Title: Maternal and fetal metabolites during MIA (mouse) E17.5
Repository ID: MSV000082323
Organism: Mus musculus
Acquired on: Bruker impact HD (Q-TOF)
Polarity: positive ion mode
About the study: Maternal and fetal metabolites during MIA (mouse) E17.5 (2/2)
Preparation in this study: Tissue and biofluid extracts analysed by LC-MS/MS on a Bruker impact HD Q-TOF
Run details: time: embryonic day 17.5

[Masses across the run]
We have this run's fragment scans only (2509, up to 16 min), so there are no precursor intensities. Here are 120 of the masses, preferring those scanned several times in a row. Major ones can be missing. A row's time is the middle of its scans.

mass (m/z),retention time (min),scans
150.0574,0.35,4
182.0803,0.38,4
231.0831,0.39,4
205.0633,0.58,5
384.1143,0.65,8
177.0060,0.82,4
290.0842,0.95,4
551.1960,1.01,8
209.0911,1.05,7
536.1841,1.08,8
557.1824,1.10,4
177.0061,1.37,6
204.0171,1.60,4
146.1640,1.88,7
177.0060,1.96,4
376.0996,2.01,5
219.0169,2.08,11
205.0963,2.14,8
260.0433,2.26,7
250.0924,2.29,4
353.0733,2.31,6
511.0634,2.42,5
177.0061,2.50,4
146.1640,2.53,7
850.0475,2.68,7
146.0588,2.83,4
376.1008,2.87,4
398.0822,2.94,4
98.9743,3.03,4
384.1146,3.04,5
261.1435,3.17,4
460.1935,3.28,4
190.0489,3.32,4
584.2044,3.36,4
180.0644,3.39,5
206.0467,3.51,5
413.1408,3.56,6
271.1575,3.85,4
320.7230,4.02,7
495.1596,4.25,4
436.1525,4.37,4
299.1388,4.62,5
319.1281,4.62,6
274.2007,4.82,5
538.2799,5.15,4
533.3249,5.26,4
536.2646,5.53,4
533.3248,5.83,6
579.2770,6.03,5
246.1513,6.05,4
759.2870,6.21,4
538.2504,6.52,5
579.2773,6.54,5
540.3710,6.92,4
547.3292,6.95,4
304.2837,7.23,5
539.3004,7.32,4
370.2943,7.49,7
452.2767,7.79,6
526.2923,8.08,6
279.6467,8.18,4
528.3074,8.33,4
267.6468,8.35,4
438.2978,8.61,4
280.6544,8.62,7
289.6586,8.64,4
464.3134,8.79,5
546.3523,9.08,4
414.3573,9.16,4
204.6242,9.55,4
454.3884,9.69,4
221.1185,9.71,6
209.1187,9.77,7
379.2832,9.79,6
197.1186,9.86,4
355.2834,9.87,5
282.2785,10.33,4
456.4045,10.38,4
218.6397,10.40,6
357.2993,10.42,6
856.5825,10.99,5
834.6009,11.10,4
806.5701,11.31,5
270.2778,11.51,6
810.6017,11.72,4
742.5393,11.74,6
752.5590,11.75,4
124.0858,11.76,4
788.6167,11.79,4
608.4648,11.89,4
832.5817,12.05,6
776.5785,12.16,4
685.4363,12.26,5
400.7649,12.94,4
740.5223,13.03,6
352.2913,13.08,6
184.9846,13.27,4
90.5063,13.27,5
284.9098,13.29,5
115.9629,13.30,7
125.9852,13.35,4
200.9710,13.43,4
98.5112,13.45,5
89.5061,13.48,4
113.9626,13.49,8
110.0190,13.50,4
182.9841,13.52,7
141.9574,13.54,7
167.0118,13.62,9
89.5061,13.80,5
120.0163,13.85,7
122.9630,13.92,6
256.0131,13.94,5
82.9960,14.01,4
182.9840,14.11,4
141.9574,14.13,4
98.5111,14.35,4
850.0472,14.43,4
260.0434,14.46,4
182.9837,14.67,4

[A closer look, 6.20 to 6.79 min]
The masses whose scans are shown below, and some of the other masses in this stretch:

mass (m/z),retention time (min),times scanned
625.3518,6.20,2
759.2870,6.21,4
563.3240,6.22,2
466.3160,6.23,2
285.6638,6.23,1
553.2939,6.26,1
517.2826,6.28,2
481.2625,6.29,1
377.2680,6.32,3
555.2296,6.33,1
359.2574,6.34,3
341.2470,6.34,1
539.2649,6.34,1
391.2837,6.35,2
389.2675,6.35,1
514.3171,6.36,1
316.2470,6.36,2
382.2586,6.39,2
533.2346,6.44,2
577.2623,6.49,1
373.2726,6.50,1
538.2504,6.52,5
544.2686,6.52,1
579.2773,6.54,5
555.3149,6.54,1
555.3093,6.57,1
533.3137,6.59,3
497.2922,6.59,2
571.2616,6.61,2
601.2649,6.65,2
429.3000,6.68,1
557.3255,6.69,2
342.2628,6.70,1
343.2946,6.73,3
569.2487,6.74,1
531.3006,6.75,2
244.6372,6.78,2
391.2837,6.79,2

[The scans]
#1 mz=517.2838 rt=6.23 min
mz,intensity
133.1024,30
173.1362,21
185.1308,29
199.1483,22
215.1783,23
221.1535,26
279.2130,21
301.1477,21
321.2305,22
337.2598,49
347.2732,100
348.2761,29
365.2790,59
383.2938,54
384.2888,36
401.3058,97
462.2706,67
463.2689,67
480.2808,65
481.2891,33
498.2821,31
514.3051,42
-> Ion formula probably C26H45O8S+. A better scan would help confirm this.

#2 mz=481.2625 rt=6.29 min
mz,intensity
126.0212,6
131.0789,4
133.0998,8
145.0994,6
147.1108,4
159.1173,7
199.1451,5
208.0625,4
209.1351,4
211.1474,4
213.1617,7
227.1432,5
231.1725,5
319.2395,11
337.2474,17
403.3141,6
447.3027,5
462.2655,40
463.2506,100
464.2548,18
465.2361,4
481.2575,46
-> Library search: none. Formula: undetermined. Neutral losses: H2O to 463.2506. Low-mass fragments fit 133.0998 C10H13+.

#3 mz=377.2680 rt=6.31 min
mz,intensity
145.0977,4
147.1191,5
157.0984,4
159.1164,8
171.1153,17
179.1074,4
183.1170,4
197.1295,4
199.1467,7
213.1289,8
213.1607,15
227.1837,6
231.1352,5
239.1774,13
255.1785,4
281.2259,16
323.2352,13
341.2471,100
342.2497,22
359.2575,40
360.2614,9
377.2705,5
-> The ion is C23H37O4+. A better scan would help confirm this.
Peak assignments:
377.2705 C23H37O4+ precursor
359.2575 C23H35O3+ (H2O lost)
341.2471 C23H33O2+ (2 H2O lost)
323.2352 C23H31O+ (3 H2O lost)
281.2259 C21H29+
199.1467 C15H19+
171.1153 C13H15+
159.1164 C12H15+

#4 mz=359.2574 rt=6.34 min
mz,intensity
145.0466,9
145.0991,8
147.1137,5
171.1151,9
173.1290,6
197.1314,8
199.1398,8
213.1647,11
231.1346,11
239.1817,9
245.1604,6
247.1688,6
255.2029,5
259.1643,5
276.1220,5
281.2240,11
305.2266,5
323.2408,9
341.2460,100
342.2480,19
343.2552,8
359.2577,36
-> The ion is C23H35O3+.
Peak assignments:
359.2577 C23H35O3+ precursor
341.2460 C23H33O2+ (H2O lost)
281.2240 C21H29+ (C2H6O3 lost)
247.1688 C16H23O2+
197.1314 C15H17+
171.1151 C13H15+

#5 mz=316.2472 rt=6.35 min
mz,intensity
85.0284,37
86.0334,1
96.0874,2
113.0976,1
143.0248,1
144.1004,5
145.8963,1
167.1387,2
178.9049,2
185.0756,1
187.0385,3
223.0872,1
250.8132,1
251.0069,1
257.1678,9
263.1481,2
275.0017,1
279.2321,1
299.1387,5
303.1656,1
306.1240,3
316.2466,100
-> The ion is C17H34NO4+.
Peak assignments:
316.2466 C17H34NO4+ precursor
144.1004 C7H14NO2+
85.0284 C4H5O2+

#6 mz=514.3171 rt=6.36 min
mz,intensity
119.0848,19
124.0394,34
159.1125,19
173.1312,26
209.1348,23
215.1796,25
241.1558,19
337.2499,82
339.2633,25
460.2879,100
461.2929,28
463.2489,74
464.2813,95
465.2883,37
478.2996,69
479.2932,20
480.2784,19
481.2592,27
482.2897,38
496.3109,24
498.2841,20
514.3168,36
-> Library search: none. Formula: undetermined. Neutral losses: CH4O to 482.2897. Low-mass fragments fit 173.1312 C13H17+, 124.0394 C6H6NO2+, 119.0848 C9H11+.

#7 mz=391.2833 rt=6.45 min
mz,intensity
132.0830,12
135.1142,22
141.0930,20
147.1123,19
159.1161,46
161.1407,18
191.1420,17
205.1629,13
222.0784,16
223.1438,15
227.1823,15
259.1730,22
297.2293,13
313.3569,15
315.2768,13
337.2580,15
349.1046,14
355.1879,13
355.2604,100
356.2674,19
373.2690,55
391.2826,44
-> Ion C24H39O4+, likely [M+H]+ of C24H38O4; structure open. Much of the strong signal is not assigned to this ion.

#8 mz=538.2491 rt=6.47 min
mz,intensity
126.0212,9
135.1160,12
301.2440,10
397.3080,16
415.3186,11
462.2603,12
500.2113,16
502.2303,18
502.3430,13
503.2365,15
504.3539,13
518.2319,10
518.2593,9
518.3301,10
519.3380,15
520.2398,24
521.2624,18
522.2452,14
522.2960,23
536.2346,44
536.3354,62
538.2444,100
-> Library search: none. Formula: undetermined. Low-mass fragments fit 135.1160 C10H15+.

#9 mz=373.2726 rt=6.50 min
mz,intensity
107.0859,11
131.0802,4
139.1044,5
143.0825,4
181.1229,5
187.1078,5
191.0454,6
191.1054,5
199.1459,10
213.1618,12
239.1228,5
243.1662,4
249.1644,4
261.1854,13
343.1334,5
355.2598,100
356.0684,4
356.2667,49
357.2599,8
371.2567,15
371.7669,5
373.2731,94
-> Ion C24H37O3+, likely [M+H]+ of C24H36O3; structure open.
Peak assignments:
373.2731 C24H37O3+ precursor
355.2598 C24H35O2+ (H2O lost)
213.1618 C16H21+
191.1054 C12H15O2+
107.0859 C8H11+

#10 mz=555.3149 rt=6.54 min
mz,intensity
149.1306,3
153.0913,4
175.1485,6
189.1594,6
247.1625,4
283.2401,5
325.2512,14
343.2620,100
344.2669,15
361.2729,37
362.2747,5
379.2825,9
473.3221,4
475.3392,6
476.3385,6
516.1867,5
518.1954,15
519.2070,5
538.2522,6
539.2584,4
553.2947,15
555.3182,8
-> Tentatively CC(CC(=O)O)C1CCC2C3C(O)CC4CC(OC5OC(C(=O)O)C(O)C(O)C5O)CCC4(C)C3CCC12C or a related isomer (C29H46O10, [M+H]+).
Candidates for C29H46O10 [M+H]+, with the chance of each:
CC(CC(=O)O)C1CCC2C3C(O)CC4CC(OC5OC(C(=O)O)C(O)C(O)C5O)CCC4(C)C3CCC12C: 0.23
none of these: 0.77
Peak assignments:
555.3182 C29H47O10+ precursor
379.2825 C23H39O4+
361.2729 C23H37O3+
343.2620 C23H35O2+
325.2512 C23H33O+
283.2401 C21H31+

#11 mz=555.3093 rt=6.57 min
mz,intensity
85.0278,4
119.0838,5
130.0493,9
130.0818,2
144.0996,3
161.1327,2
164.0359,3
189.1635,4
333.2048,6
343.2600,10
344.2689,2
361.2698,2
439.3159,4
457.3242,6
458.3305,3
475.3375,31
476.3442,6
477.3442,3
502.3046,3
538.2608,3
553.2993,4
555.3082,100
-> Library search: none. Formula: undetermined. Low-mass fragments fit 130.0493 C5H8NO3+, 85.0278 C4H5O2+.

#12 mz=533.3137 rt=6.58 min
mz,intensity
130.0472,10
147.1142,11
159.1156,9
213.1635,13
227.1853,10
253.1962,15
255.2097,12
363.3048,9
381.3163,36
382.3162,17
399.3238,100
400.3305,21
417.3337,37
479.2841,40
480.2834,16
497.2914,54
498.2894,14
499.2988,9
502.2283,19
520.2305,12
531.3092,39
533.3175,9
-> The ion is C27H49O8S+. Much of the strong signal is not assigned to this ion.

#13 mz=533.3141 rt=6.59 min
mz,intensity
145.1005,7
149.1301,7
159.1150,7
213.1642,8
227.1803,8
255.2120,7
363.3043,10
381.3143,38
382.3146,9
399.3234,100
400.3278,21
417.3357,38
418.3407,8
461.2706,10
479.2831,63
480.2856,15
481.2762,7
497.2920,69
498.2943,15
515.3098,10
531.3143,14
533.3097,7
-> The ion is C27H49O8S+. Much of the strong signal is not assigned to this ion.

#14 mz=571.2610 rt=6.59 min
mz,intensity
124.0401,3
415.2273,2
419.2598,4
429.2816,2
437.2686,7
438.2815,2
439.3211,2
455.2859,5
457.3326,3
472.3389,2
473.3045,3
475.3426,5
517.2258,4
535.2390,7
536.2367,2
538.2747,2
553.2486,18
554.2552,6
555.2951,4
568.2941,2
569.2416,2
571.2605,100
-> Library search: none. Formula: undetermined. Neutral losses: H2O to 553.2486, 2 H2O to 535.2390, 3 H2O to 517.2258.

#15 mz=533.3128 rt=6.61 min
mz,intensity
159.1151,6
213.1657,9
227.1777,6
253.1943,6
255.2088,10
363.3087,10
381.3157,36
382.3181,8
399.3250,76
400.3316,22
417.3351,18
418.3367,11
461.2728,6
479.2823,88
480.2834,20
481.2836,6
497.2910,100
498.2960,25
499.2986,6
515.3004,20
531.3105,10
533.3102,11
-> Tentatively 5b-Cyprinol sulfate, CC(CCCC(CO)COS(=O)(=O)O)C1CCC2C3C(O)CC4CC(O)CCC4(C)C3CC(O)C12C or a related isomer (C27H48O8S, [M+H]+). Class: Steroids and steroid derivatives.
Peak assignments:
533.3102 C27H49O8S+ precursor
515.3004 C27H47O7S+ (H2O lost)
497.2910 C27H45O6S+ (2 H2O lost)
479.2823 C27H43O5S+ (3 H2O lost)
399.3250 C24H47O2S+
381.3157 C24H45OS+
363.3087 C20H43O5+
255.2088 C19H27+
253.1943 C19H25+
227.1777 C17H23+
213.1657 C13H25S+
159.1151 C12H15+

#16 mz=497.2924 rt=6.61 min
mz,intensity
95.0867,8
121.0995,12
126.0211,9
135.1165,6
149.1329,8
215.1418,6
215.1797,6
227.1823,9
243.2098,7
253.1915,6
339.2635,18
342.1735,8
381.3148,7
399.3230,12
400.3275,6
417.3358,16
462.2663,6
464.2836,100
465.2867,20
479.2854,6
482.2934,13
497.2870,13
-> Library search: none. Formula: undetermined. Neutral losses: SO3 to 417.3358. Low-mass fragments fit 135.1165 C10H15+.

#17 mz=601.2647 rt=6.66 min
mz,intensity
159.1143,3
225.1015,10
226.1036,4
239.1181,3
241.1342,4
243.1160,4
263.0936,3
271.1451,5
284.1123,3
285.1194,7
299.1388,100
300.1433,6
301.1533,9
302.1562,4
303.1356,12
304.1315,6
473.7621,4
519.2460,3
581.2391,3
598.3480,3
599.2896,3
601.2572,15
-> Ion C33H37N4O7+, likely [M+H]+ of C33H36N4O7; structure open. Class: Tetrapyrroles and derivatives.
Peak assignments:
601.2572 C33H37N4O7+ precursor
304.1315 C20H18NO2+
303.1356 C21H19O2+
301.1533 C17H21N2O3+
299.1388 C17H19N2O3+
243.1160 C19H15+
225.1015 C14H13N2O+

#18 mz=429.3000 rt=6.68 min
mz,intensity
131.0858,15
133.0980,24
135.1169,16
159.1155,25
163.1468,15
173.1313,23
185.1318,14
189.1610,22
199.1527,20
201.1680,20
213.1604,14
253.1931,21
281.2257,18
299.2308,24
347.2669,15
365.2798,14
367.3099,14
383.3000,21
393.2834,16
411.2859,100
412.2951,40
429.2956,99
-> The ion is C27H41O4+.

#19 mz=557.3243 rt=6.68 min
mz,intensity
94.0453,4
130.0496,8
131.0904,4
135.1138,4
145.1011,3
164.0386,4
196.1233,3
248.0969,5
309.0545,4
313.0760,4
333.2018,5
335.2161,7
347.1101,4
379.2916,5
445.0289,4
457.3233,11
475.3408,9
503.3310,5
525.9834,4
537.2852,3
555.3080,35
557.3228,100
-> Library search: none. Formula: undetermined. Low-mass fragments fit 145.1011 C11H13+, 130.0496 C5H8NO3+.

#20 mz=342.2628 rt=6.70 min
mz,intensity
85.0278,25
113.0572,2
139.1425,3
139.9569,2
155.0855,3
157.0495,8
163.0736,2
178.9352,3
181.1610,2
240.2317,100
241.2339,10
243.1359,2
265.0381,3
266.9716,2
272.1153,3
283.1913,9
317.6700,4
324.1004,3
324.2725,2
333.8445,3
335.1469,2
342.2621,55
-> Ion formula probably C19H36NO4+. A better scan would help confirm this.
Peak assignments:
342.2621 C19H36NO4+ precursor
240.2317 C15H30NO+
157.0495 C7H9O4+
85.0278 C4H5O2+

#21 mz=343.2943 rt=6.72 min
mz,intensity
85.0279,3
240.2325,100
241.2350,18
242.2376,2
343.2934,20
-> Ion formula probably C19H39N2O3+. A better scan would help confirm this.

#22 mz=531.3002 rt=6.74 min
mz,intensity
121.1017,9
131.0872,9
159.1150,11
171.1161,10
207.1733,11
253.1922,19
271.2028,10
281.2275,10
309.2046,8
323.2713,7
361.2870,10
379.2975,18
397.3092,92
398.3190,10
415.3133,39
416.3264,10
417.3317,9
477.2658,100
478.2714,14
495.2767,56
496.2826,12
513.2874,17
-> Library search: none. Formula: undetermined. Neutral losses: H2O to 513.2874, 2 H2O to 495.2767, 3 H2O to 477.2658. Low-mass fragments fit 171.1161 C13H15+.

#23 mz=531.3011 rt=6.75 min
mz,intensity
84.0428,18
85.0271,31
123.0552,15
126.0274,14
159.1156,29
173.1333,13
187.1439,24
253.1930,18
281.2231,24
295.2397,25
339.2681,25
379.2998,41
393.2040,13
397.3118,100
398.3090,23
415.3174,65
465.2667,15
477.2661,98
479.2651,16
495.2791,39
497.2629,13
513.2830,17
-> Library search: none. Formula: undetermined. Neutral losses: 2 H2O to 495.2791, 3 H2O to 477.2661. Low-mass fragments fit 159.1156 C12H15+, 123.0552 C6H7N2O+.

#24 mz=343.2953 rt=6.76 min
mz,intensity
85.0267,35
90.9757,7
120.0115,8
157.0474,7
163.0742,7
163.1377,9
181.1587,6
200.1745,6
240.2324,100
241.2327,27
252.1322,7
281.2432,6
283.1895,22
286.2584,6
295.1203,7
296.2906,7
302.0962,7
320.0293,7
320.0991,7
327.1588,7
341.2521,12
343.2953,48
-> Ion formula probably C19H39N2O3+.

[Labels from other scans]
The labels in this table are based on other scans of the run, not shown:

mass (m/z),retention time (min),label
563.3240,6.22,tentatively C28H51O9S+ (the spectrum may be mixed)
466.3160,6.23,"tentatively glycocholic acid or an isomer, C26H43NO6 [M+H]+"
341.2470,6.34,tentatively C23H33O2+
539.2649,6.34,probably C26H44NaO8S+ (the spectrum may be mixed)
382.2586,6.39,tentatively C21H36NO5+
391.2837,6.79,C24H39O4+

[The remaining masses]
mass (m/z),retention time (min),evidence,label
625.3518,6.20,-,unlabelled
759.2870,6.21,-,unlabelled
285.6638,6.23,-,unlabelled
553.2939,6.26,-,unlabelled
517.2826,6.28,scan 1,tentatively C26H45O8S+
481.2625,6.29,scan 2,unlabelled
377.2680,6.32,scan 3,probably C23H37O4+
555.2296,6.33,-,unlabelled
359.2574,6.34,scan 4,C23H35O3+
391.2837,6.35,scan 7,probably C24H38O4 [M+H]+ (the spectrum may be mixed)
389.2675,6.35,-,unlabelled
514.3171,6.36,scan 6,unlabelled
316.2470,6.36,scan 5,C17H34NO4+
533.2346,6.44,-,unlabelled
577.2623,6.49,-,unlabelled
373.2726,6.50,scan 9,probably C24H36O3 [M+H]+
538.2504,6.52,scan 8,unlabelled
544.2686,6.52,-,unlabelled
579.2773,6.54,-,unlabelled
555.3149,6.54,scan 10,"tentatively CC(CC(=O)O)C1CCC2C3C(O)CC4CC(OC5OC(C(=O)O)C(O)C(O)C5O)CCC4(C)C3CCC12C or an isomer, C29H46O10 [M+H]+"
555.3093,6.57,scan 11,unlabelled
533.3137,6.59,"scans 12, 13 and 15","tentatively 5b-Cyprinol sulfate or an isomer, C27H48O8S [M+H]+"
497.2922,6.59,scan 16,unlabelled
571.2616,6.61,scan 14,unlabelled
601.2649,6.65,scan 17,probably C33H36N4O7 [M+H]+
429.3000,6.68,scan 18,probably C27H41O4+
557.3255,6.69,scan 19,unlabelled
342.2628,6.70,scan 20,tentatively C19H36NO4+
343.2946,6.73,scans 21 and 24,tentatively C19H39N2O3+
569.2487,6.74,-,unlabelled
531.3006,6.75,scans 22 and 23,unlabelled
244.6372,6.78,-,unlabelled